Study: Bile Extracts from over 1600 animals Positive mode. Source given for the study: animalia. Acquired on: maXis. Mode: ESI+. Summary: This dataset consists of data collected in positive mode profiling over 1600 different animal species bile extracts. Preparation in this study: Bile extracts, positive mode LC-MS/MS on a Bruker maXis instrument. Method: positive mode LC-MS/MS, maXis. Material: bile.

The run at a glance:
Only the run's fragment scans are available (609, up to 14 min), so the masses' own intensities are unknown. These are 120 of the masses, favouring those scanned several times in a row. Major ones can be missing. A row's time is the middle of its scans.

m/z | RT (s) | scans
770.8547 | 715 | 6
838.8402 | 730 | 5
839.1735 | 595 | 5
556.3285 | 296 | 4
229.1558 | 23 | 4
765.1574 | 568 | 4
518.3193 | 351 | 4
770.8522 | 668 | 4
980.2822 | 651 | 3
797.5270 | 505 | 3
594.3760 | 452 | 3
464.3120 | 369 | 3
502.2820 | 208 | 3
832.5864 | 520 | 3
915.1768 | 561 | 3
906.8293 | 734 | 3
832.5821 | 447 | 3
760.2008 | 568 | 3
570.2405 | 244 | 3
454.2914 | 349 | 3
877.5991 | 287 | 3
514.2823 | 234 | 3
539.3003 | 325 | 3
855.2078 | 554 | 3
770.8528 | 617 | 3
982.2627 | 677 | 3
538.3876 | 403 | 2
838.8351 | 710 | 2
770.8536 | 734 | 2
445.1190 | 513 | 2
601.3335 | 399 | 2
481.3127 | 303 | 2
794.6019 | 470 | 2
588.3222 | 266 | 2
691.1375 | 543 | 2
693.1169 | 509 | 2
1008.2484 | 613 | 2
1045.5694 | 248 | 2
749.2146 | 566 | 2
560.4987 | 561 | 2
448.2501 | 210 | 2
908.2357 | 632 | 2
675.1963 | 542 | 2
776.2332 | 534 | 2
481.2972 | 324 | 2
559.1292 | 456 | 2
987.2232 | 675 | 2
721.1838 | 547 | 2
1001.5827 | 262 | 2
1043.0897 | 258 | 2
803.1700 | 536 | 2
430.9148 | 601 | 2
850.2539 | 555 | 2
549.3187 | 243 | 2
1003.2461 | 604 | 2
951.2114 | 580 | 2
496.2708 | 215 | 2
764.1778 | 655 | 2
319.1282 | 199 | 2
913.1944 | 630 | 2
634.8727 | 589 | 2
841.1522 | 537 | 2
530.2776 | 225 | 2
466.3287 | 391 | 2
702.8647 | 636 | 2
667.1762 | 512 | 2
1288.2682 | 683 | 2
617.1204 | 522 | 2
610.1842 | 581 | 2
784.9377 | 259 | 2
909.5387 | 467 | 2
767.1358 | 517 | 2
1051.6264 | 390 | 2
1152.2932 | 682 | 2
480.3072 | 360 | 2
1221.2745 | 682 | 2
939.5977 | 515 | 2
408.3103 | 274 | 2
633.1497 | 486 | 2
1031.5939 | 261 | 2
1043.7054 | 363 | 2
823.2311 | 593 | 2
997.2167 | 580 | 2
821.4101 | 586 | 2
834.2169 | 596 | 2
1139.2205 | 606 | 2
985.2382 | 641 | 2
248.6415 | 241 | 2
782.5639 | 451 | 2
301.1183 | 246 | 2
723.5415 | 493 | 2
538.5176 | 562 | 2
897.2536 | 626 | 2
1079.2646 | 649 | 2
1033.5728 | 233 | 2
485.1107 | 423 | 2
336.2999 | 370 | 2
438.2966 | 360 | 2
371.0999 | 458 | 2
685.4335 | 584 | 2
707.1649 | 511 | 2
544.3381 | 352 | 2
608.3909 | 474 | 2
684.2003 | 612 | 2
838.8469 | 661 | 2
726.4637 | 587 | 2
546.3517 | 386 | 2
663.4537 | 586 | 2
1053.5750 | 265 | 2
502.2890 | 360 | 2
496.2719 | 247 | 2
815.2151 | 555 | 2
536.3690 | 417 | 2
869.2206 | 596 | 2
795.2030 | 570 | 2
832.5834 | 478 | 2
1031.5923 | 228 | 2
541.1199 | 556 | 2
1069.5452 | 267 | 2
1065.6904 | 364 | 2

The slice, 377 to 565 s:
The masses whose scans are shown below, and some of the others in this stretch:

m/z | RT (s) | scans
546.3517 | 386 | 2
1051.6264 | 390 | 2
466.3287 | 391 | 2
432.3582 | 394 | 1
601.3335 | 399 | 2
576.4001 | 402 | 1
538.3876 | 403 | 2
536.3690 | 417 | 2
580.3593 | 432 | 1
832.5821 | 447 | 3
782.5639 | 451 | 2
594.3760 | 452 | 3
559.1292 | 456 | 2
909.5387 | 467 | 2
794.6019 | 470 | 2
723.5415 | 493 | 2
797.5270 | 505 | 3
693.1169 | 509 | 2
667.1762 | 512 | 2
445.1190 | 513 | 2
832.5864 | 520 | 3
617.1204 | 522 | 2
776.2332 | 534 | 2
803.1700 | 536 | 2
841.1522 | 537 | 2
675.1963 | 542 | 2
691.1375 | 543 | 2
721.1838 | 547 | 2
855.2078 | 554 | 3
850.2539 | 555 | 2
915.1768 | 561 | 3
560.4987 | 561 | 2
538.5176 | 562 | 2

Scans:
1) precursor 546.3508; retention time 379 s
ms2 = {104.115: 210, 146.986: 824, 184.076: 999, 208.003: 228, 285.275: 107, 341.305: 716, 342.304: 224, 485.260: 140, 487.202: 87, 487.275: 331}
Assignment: The ion is C26H54NNaO7P+. Estimated probability 1.00.
Peak assignments: m/z 146.986 C4H4O4P+; m/z 184.076 C12H10NO+; m/z 341.305 C21H41O3+

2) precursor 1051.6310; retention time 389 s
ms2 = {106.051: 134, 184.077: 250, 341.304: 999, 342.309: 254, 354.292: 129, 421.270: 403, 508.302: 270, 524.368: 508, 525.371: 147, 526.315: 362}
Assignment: The ion is C48H97N2O18P2+. Estimated probability 0.93.
Peak assignments: m/z 106.051 C3H8NO3+; m/z 184.077 C12H10NO+; m/z 341.304 C21H41O3+

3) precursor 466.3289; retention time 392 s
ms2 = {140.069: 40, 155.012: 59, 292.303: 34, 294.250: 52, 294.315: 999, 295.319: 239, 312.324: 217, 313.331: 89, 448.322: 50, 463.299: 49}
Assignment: Ion C23H49NO6P+, likely [M+H]+ of C23H48NO6P; structure open. Estimated probability 0.95.
Structure candidates for C23H48NO6P [M+H]+, most likely first: CCCCCCCCC=CCCCCCCCCNCCOP(=O)(O)OCC(O)CO (in silico), p=0.09; something else, p=0.91
Peak assignments: m/z 294.315 C20H40N+; m/z 312.324 C20H42NO+; m/z 448.322 C23H47NO5P+ loss of H2O

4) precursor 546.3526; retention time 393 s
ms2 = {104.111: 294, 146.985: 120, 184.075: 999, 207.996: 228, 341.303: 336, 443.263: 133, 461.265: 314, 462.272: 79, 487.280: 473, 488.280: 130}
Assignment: The ion is C26H54NNaO7P+. Estimated probability 1.00.
Peak assignments: m/z 146.985 C4H4O4P+; m/z 341.303 C21H41O3+; m/z 461.265 C21H43NaO7P+ loss of C5H11N; m/z 487.280 C23H45NaO7P+ loss of C3H9N; m/z 488.280 C22H44NNaO7P+ loss of C4H10

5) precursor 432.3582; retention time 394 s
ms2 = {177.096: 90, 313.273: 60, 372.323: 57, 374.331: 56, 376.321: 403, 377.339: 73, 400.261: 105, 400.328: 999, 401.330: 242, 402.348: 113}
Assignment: Best ion formula, uncertain: C28H47O3+. The selected precursor is its M+1 isotope peak.

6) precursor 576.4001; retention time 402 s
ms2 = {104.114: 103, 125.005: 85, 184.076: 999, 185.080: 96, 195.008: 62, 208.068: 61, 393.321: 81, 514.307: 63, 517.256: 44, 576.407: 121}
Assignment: Likely the lipid LPC 22:2 or its isomer PC O-22:2 (C30H58NO7P, [M+H]+). Estimated probability 0.79.
Peak assignments: m/z 184.076 C12H10NO+; m/z 576.407 C30H59NO7P+ (precursor)

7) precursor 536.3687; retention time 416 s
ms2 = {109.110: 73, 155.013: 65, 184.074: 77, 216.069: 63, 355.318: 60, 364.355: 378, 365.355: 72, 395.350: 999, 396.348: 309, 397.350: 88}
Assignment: The ion is C27H55NO7P+. Estimated probability 1.00. Likely class: Glycerophospholipids.
Peak assignments: m/z 355.318 C22H43O3+; m/z 364.355 C24H46NO+; m/z 395.350 C25H47O3+; m/z 396.348 C24H46NO3+

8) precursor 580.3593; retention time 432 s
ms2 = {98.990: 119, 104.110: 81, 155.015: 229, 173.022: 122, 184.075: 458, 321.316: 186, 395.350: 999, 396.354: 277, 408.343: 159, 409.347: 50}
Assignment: A weak lead: LPS 22:1, C28H54NO9P, [M+H]+. Estimated probability 0.66.
Peak assignments: m/z 321.316 C22H41O+; m/z 395.350 C25H47O3+

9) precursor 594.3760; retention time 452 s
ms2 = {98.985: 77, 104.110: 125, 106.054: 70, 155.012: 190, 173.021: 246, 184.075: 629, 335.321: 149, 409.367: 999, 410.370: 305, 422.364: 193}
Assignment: Best ion formula, uncertain: C29H57NO9P+. A better scan would help confirm this. Estimated probability 0.86.
Peak assignments: m/z 98.985 H4O4P+; m/z 173.021 C3H10O6P+; m/z 409.367 C26H49O3+; m/z 422.364 C26H48NO3+

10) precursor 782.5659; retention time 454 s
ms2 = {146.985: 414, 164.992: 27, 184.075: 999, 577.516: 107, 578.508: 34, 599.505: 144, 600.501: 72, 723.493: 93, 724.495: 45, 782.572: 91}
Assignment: The ion is C42H82NNaO8P+. Estimated probability 0.97. Likely class: Glycerophospholipids.
Peak assignments: m/z 146.985 C4H4O4P+; m/z 723.493 C39H73NaO8P+ loss of C3H9N; m/z 782.572 C42H82NNaO8P+ (precursor)

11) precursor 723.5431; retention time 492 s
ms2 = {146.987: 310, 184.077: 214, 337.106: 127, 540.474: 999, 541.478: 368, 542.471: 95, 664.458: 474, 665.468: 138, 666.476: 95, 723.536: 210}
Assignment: Ion C39H77N2NaO6P+, likely [M+Na]+ of C39H77N2O6P; structure open. Estimated probability 0.95.
Peak assignments: m/z 184.077 C12H10NO+; m/z 665.468 C35H67N2NaO6P+ loss of C4H10; m/z 723.536 C39H77N2NaO6P+ (precursor)

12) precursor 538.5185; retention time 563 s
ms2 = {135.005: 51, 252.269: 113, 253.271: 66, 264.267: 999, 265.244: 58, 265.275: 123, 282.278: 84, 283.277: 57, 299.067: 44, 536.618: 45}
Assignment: Fragments are those of a ceramide. Mass fits Cer 18:1;O2/16:0, C34H67NO3, as [M+H]+.
Peak assignments: m/z 252.269 C17H34N+; m/z 264.267 C18H34N+; m/z 282.278 C18H36NO+

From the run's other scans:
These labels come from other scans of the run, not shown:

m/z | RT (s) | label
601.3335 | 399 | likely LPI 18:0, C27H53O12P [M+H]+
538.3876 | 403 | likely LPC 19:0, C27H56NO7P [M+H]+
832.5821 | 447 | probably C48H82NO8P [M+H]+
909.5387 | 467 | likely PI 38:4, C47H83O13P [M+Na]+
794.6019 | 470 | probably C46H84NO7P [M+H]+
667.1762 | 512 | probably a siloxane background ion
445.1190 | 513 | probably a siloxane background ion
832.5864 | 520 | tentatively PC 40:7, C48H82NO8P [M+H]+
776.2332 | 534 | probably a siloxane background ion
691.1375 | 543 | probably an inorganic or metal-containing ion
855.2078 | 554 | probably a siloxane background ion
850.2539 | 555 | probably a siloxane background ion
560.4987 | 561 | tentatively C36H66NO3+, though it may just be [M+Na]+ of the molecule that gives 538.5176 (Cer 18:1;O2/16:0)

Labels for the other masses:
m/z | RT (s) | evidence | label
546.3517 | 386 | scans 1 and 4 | C26H54NNaO7P+
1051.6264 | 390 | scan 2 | C48H97N2O18P2+
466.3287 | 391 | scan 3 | probably C23H48NO6P [M+H]+
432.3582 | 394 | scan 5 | perhaps an isotope peak of C28H47O3+
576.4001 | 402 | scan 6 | likely LPC 22:2 or its isomer PC O-22:2, C30H58NO7P [M+H]+
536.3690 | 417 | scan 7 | C27H55NO7P+
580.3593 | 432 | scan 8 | tentatively LPS 22:1, C28H54NO9P [M+H]+
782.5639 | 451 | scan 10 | C42H82NNaO8P+
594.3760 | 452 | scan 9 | tentatively C29H57NO9P+
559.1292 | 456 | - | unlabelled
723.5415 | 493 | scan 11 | probably C39H77N2O6P [M+Na]+
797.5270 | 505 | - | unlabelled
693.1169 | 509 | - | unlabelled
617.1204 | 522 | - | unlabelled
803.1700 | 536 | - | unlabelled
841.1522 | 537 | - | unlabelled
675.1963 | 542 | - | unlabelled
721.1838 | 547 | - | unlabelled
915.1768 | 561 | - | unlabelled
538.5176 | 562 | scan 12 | Cer 18:1;O2/16:0, C34H67NO3 [M+H]+